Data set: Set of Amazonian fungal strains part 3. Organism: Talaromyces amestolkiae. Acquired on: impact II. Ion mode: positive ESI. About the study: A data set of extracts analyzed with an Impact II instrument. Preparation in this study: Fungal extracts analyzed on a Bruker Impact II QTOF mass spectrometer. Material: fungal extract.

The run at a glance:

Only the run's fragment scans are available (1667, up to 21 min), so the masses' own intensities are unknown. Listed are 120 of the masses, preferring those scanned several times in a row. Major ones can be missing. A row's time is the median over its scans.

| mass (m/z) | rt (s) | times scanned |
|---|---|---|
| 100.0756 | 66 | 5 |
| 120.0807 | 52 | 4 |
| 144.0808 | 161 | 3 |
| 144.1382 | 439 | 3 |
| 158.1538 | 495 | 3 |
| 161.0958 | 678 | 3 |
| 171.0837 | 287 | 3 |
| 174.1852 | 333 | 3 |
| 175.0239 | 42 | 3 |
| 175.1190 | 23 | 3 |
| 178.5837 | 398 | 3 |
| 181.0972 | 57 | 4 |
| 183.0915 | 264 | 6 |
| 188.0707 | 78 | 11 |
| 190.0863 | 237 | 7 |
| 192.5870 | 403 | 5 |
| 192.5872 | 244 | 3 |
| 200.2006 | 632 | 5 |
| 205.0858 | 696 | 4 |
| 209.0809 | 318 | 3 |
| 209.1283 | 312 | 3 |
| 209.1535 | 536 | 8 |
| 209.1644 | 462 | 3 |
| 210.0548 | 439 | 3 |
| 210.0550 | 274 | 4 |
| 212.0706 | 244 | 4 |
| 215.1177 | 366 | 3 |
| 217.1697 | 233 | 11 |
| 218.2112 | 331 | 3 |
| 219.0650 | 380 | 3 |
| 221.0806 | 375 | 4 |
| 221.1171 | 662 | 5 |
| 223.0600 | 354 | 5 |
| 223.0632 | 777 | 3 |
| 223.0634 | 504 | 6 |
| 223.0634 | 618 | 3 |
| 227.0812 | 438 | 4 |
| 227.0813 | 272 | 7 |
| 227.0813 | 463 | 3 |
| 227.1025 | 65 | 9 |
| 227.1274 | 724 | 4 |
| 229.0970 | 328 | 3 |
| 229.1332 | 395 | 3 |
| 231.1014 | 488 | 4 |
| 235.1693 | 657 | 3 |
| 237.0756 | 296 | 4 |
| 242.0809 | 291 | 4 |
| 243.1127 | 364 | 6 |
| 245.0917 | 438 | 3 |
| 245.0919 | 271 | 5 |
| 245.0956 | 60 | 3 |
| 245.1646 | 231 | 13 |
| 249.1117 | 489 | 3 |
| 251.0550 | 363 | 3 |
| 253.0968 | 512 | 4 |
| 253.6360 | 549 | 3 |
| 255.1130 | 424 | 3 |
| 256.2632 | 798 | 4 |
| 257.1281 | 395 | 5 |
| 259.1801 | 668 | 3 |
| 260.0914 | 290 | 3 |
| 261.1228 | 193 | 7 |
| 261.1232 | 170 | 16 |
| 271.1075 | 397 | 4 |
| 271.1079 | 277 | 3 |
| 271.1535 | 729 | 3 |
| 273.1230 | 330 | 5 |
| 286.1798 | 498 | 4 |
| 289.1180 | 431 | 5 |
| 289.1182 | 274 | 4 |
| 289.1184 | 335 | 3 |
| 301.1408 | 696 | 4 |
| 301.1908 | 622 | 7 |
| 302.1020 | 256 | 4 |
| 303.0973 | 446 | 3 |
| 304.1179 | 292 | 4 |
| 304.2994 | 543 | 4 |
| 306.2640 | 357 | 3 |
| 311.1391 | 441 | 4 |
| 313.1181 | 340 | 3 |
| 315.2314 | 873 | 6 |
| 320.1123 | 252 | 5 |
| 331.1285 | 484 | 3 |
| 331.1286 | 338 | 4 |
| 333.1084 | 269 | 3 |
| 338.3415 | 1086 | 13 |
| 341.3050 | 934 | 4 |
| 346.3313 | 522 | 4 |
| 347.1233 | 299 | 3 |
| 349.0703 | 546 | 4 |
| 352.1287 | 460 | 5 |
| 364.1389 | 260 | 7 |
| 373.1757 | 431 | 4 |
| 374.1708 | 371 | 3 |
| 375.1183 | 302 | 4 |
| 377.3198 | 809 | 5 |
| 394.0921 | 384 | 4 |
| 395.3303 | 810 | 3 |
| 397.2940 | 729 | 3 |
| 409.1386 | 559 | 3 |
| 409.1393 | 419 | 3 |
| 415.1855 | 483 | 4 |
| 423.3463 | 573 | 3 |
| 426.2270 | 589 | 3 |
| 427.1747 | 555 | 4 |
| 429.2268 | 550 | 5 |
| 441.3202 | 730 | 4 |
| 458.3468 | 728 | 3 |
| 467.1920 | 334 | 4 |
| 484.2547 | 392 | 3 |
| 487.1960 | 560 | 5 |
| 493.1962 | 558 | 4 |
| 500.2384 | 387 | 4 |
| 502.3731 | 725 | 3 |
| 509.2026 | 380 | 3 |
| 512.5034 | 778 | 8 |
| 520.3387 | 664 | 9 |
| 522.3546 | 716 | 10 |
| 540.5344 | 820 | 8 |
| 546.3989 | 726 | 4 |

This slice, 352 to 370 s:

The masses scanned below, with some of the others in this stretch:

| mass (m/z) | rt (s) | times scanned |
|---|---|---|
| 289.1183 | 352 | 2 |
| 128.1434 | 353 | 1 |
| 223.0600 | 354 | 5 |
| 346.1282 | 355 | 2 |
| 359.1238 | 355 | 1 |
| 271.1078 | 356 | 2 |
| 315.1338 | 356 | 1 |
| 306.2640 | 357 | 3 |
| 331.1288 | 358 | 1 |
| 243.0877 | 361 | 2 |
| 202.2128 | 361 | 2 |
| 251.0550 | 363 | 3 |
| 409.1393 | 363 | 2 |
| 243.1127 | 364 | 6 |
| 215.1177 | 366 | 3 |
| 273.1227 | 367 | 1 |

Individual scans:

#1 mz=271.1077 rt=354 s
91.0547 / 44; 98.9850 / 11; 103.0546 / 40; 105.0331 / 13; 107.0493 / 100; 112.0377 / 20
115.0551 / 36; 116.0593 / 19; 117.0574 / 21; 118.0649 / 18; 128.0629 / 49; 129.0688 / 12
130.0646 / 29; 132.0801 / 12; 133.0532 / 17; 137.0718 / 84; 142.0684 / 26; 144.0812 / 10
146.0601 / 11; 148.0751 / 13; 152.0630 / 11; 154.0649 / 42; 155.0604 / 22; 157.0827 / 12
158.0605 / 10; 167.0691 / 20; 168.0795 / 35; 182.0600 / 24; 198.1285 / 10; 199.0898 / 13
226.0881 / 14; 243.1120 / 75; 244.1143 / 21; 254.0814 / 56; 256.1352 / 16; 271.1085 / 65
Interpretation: Tentative composition C15H15N2O3+. Confidence 0.57.
Assigned peaks: 91.0547 = C7H7+ loss of C8H8N2O3; 103.0546 = C8H7+ loss of C7H8N2O3; 105.0331 = C7H5O+ loss of C8H10N2O2; 107.0493 = C7H7O+ loss of C8H8N2O2; 115.0551 = C9H7+ loss of C6H8N2O3; 117.0574 = C8H7N+•; 118.0649 = C8H8N+ loss of C7H7NO3; 128.0629 = C10H8+•; 130.0646 = C9H8N+ loss of C6H7NO3; 132.0801 = C9H10N+ loss of C6H5NO3; 133.0532 = C8H7NO+•; 137.0718 = C7H9N2O+ loss of C8H6O2; 144.0812 = C10H10N+ loss of C5H5NO3; 146.0601 = C9H8NO+ loss of C6H7NO2; 148.0751 = C9H10NO+ loss of C6H5NO2; 152.0630 = C12H8+•; 154.0649 = C11H8N+ loss of C4H7NO3; 155.0604 = C10H7N2+ loss of C5H8O3; 158.0605 = C10H8NO+ loss of C5H7NO2; 182.0600 = C12H8NO+ loss of C3H7NO2; 243.1120 = C14H15N2O2+ loss of CO; 254.0814 = C15H12NO3+ loss of NH3; 271.1085 = precursor

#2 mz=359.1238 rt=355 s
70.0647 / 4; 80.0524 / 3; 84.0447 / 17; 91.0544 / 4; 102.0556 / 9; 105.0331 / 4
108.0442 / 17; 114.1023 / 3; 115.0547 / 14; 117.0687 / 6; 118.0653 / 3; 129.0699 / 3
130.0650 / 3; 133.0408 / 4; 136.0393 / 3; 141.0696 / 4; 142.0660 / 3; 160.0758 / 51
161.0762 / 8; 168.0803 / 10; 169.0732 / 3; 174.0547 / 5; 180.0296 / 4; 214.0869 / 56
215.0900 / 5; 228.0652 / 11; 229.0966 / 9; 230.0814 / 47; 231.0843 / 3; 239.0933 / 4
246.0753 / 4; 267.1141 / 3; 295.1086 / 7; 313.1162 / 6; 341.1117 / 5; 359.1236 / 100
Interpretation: Tentative composition C18H19N2O6+. Confidence 0.59.
Assigned peaks: 70.0647 = C4H8N+; 84.0447 = C4H6NO+; 91.0544 = C7H7+; 102.0556 = C4H8NO2+; 105.0331 = C7H5O+; 108.0442 = C6H6NO+; 115.0547 = C9H7+; 118.0653 = C8H8N+; 129.0699 = C10H9+; 130.0650 = C9H8N+; 136.0393 = C7H6NO2+; 141.0696 = C11H9+; 142.0660 = C10H8N+; 160.0758 = C10H10NO+ loss of C8H9NO5; 168.0803 = C12H10N+ loss of C6H9NO6; 174.0547 = C10H8NO2+ loss of C8H11NO4; 180.0296 = C8H6NO4+ loss of C10H13NO2; 214.0869 = C13H12NO2+ loss of C5H7NO4; 228.0652 = C13H10NO3+ loss of C5H9NO3; 229.0966 = C13H13N2O2+ loss of C5H6O4; 230.0814 = C13H12NO3+ loss of C5H7NO3; 246.0753 = C13H12NO4+ loss of C5H7NO2; 267.1141 = C16H15N2O2+ loss of C2H4O4; 295.1086 = C17H15N2O3+ loss of CH2O2 + H2O; 359.1236 = precursor

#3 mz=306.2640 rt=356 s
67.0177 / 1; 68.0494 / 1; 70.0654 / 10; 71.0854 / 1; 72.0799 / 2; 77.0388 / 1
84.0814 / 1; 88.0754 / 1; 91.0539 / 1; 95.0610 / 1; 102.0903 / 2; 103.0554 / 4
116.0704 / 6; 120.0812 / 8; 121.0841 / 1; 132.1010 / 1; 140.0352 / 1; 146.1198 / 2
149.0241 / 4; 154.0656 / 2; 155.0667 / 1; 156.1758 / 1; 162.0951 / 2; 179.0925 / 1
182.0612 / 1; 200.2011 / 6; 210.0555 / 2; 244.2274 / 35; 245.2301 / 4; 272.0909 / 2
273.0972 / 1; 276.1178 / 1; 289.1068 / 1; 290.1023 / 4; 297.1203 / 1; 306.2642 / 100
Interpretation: Tentative composition C16H36NO4+. Confidence 0.57.
Assigned peaks: 70.0654 = C4H8N+; 72.0799 = C4H10N+; 84.0814 = C5H10N+; 116.0704 = C5H10NO2+; 120.0812 = C8H10N+; 200.2011 = C12H26NO+ loss of C4H10O3; 244.2274 = C14H30NO2+ loss of C2H6O2; 306.2642 = precursor
Candidates for C16H35NO4 [M+H]+, with the chance of each: OCCCCCCCCCCN(CCO)CCOCCO (in silico), p=0.08; 2-[2-[2-(2-hydroxyethoxy)ethyl-octylamino]ethoxy]ethanol, CCCCCCCCN(CCOCCO)CCOCCO, p=0.06; something else, p=0.86

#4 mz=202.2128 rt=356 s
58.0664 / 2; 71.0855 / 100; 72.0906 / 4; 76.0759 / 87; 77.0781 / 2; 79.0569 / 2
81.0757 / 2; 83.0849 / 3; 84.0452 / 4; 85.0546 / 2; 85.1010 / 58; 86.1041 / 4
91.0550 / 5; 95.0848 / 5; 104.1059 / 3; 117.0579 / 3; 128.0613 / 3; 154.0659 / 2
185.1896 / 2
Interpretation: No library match. No confident formula.

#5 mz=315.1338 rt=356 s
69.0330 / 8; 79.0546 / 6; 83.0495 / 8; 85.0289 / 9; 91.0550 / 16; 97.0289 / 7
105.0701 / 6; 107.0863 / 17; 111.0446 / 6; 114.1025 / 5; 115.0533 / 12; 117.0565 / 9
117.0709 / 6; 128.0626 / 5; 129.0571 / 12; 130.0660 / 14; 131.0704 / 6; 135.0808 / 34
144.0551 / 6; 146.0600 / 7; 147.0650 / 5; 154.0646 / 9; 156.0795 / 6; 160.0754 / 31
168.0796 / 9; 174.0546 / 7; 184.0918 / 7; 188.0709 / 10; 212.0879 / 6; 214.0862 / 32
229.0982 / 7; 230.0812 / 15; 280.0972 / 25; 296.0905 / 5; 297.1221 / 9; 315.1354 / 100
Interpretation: Likely formula C17H18N2O4 ([M+H]+, ion C17H19N2O4+). Confidence 0.82.
Assigned peaks: 69.0330 = C4H5O+; 79.0546 = C6H7+; 83.0495 = C5H7O+; 85.0289 = C4H5O2+; 91.0550 = C7H7+; 97.0289 = C5H5O2+; 105.0701 = C8H9+; 107.0863 = C8H11+; 111.0446 = C6H7O2+; 115.0533 = C9H7+; 117.0565 = C8H7N+•; 117.0709 = C9H9+ loss of C8H10N2O4; 128.0626 = C10H8+•; 129.0571 = C9H7N+•; 130.0660 = C9H8N+ loss of C8H11NO4; 135.0808 = C9H11O+ loss of C8H8N2O3; 146.0600 = C9H8NO+ loss of C8H11NO3; 147.0650 = C6H11O4+ loss of C11H8N2; 154.0646 = C11H8N+ loss of C6H11NO4; 160.0754 = C10H10NO+ loss of C7H9NO3; 174.0546 = C10H8NO2+ loss of C7H11NO2; 188.0709 = C11H10NO2+ loss of C6H9NO2; 214.0862 = C13H12NO2+ loss of C4H7NO2; 229.0982 = C13H13N2O2+ loss of C4H6O2; 230.0812 = C13H12NO3+ loss of C4H7NO; 280.0972 = C17H14NO3+ loss of H2O + NH3; 297.1221 = C17H17N2O3+ loss of H2O; 315.1354 = precursor

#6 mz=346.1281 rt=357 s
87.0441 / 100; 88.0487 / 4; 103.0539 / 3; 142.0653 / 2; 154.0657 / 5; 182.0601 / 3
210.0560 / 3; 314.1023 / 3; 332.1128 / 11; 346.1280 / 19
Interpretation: Tentative composition C18H20NO6+. Confidence 0.82.
Assigned peaks: 87.0441 = C4H7O2+; 154.0657 = C11H8N+ loss of C7H12O6; 332.1128 = C17H18NO6+ loss of CH2; 346.1280 = precursor

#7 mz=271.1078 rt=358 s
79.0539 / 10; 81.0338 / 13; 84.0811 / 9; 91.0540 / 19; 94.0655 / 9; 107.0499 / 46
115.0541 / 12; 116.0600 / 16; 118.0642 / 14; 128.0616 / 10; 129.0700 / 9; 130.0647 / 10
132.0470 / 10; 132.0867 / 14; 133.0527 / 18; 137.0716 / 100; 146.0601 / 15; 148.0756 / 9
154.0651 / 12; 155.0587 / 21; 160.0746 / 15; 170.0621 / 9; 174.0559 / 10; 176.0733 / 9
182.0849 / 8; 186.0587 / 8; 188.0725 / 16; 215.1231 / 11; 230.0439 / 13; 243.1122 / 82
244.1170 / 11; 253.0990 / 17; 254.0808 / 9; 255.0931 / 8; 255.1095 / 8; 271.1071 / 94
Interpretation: The ion is C15H15N2O3+. Confidence 0.94.
Assigned peaks: 79.0539 = C6H7+ loss of C9H8N2O3; 81.0338 = C5H5O+ loss of C10H10N2O2; 84.0811 = C5H10N+ loss of C10H5NO3; 91.0540 = C7H7+ loss of C8H8N2O3; 94.0655 = C6H8N+ loss of C9H7NO3; 107.0499 = C7H7O+ loss of C8H8N2O2; 115.0541 = C9H7+ loss of C6H8N2O3; 118.0642 = C8H8N+ loss of C7H7NO3; 128.0616 = C10H8+•; 129.0700 = C10H9+ loss of C5H6N2O3; 130.0647 = C9H8N+ loss of C6H7NO3; 133.0527 = C8H7NO+•; 137.0716 = C7H9N2O+ loss of C8H6O2; 146.0601 = C9H8NO+ loss of C6H7NO2; 148.0756 = C9H10NO+ loss of C6H5NO2; 154.0651 = C11H8N+ loss of C4H7NO3; 155.0587 = C7H9NO3+•; 174.0559 = C10H8NO2+ loss of C5H7NO; 243.1122 = C14H15N2O2+ loss of CO; 254.0808 = C15H12NO3+ loss of NH3; 271.1071 = precursor

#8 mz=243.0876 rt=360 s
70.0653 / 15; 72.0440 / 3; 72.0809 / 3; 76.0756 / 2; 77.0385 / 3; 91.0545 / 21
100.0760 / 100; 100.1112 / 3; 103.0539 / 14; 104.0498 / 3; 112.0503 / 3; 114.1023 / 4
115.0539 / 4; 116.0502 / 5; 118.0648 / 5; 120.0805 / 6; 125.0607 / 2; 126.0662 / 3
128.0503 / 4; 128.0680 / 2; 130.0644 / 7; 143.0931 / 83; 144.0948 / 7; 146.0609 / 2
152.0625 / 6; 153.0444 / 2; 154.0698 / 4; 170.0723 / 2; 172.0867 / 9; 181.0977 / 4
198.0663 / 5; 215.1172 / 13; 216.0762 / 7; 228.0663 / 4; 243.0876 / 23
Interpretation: The ion is C12H11N4O2+.

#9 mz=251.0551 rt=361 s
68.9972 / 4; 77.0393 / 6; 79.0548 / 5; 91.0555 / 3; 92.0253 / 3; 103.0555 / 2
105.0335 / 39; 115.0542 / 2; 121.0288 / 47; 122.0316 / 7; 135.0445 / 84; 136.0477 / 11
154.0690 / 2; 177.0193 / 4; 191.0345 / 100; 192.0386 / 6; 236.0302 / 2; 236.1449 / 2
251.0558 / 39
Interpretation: Likely formula C12H10O6 ([M+H]+, ion C12H11O6+). Confidence 0.98.
Assigned peaks: 77.0393 = C6H5+ loss of C6H6O6; 79.0548 = C6H7+ loss of C6H4O6; 105.0335 = C7H5O+ loss of C5H6O5; 121.0288 = C7H5O2+ loss of C5H6O4; 135.0445 = C8H7O2+ loss of C4H4O4; 191.0345 = C10H7O4+ loss of C2H4O2; 251.0558 = precursor

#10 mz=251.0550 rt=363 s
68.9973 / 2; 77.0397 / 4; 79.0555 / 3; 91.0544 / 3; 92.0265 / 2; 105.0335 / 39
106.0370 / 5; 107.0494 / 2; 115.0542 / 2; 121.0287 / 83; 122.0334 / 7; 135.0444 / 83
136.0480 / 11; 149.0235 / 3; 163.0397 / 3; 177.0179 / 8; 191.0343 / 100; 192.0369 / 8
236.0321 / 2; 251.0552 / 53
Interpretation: Likely formula C12H10O6 ([M+H]+, ion C12H11O6+). Confidence 0.99.
Assigned peaks: 105.0335 = C7H5O+ loss of C5H6O5; 121.0287 = C7H5O2+ loss of C5H6O4; 135.0444 = C8H7O2+ loss of C4H4O4; 177.0179 = C9H5O4+ loss of C3H6O2; 191.0343 = C10H7O4+ loss of C2H4O2; 251.0552 = precursor

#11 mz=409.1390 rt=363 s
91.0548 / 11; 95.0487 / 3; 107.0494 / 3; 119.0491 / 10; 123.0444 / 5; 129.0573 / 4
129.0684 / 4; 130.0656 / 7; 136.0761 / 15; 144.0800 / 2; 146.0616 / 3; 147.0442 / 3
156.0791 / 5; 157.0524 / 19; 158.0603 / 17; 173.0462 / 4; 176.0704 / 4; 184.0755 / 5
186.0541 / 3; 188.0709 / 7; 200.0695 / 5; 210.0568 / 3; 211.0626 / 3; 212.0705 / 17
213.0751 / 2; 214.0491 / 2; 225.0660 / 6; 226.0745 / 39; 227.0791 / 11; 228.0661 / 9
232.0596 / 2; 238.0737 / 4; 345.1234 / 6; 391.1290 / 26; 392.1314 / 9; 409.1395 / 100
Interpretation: Tentative composition C22H21N2O6+. Confidence 0.78.
Assigned peaks: 91.0548 = C7H7+; 95.0487 = C6H7O+; 107.0494 = C7H7O+; 119.0491 = C8H7O+; 123.0444 = C7H7O2+; 129.0573 = C9H7N+•; 130.0656 = C9H8N+; 136.0761 = C8H10NO+; 144.0800 = C10H10N+; 147.0442 = C9H7O2+; 157.0524 = C10H7NO+•; 158.0603 = C10H8NO+; 176.0704 = C10H10NO2+; 184.0755 = C12H10NO+; 186.0541 = C11H8NO2+; 188.0709 = C11H10NO2+; 212.0705 = C13H10NO2+ loss of C9H11NO4; 214.0491 = C12H8NO3+ loss of C10H13NO3; 225.0660 = C13H9N2O2+ loss of C9H12O4; 226.0745 = C13H10N2O2+•; 228.0661 = C13H10NO3+ loss of C9H11NO3; 232.0596 = C12H10NO4+ loss of C10H11NO2; 238.0737 = C14H10N2O2+•; 345.1234 = C21H17N2O3+ loss of CH2O2 + H2O; 391.1290 = C22H19N2O5+ loss of H2O; 409.1395 = precursor

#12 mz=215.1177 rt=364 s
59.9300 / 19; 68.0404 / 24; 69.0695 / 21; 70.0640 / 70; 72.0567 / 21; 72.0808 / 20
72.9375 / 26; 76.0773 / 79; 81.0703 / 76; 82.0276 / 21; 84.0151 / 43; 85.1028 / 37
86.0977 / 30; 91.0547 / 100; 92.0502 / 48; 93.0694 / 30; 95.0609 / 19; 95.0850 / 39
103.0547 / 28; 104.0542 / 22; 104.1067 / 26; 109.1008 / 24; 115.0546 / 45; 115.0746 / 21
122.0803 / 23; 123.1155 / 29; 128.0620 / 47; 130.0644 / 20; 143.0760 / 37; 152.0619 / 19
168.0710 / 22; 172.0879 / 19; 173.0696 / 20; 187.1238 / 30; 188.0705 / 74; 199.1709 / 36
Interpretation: Tentative composition C13H15N2O+.

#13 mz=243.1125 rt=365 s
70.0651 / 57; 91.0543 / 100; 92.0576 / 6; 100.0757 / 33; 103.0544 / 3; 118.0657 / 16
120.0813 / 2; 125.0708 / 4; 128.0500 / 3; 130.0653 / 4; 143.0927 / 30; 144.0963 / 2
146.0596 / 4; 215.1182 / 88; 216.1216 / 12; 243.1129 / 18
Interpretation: [M+H]+ of C14H14N2O2; best candidate, uncertain: O=C1NC(=Cc2ccccc2)C(=O)N2CCCC12. Confidence 0.63. Likely class: Carboxylic acids and derivatives.
Assigned peaks: 70.0651 = C4H8N+ loss of C10H7NO2; 91.0543 = C7H7+ loss of C7H8N2O2; 100.0757 = C5H10NO+ loss of C9H5NO; 118.0657 = C8H8N+ loss of C6H7NO2; 215.1182 = C13H15N2O+ loss of CO; 243.1129 = precursor
Candidates for C14H14N2O2 [M+H]+, with the chance of each: O=C1NC(=Cc2ccccc2)C(=O)N2CCCC12, p=0.63; something else, p=0.37

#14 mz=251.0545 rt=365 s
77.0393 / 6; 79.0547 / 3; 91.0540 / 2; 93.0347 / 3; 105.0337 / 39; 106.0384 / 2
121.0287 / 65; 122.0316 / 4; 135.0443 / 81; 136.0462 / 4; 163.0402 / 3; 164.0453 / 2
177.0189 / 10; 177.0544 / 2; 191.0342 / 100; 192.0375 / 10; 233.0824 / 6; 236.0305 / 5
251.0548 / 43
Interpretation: Likely formula C12H10O6 ([M+H]+, ion C12H11O6+). Confidence 0.98.
Assigned peaks: 77.0393 = C6H5+ loss of C6H6O6; 105.0337 = C7H5O+ loss of C5H6O5; 121.0287 = C7H5O2+ loss of C5H6O4; 135.0443 = C8H7O2+ loss of C4H4O4; 177.0189 = C9H5O4+ loss of C3H6O2; 191.0342 = C10H7O4+ loss of C2H4O2; 251.0548 = precursor

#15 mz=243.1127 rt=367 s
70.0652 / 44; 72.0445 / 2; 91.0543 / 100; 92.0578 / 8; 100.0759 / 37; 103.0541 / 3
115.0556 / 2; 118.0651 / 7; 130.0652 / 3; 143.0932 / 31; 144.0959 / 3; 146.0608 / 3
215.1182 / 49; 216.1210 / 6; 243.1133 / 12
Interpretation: [M+H]+ of C14H14N2O2; best candidate, uncertain: O=C1NC(=Cc2ccccc2)C(=O)N2CCCC12. Confidence 0.63. Likely class: Carboxylic acids and derivatives.
Assigned peaks: 70.0652 = C4H8N+ loss of C10H7NO2; 91.0543 = C7H7+ loss of C7H8N2O2; 100.0759 = C5H10NO+ loss of C9H5NO; 118.0651 = C8H8N+ loss of C6H7NO2; 215.1182 = C13H15N2O+ loss of CO; 243.1133 = precursor
Candidates for C14H14N2O2 [M+H]+, with the chance of each: O=C1NC(=Cc2ccccc2)C(=O)N2CCCC12, p=0.63; something else, p=0.37

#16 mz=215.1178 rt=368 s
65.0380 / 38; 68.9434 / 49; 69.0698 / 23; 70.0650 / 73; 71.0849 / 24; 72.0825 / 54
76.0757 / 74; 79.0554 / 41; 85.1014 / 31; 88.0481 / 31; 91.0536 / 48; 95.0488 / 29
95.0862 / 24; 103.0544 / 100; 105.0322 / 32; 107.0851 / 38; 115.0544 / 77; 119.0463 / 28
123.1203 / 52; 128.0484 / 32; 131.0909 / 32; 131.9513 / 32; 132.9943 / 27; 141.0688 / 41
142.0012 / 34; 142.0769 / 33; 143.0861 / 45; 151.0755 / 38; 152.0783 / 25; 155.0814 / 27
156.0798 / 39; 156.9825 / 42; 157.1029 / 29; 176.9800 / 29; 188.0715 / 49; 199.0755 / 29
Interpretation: Tentative composition C13H15N2O+. This scan alone may not settle the call.

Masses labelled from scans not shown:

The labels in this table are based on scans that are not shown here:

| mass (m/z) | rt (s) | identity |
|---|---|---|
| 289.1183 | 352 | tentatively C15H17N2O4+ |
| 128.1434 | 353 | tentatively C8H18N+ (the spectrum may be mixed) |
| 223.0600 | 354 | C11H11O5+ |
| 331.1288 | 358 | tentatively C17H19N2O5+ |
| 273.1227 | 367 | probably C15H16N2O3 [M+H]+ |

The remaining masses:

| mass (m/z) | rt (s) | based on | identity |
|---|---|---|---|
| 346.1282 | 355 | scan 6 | tentatively C18H20NO6+ |
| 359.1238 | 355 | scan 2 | tentatively C18H19N2O6+ |
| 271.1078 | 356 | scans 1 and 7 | tentatively C15H15N2O3+ |
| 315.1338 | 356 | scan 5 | probably C17H18N2O4 [M+H]+ |
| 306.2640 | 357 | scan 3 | tentatively C16H36NO4+ |
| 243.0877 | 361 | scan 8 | probably C12H11N4O2+ |
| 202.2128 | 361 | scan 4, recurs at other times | unknown (perhaps background, or a peak's tail) |
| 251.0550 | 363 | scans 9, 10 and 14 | probably C12H10O6 [M+H]+ |
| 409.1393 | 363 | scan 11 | tentatively C22H21N2O6+ |
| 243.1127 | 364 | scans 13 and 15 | tentatively O=C1NC(=Cc2ccccc2)C(=O)N2CCCC12, C14H14N2O2 [M+H]+ |
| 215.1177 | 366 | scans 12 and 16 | tentatively C13H15N2O+ |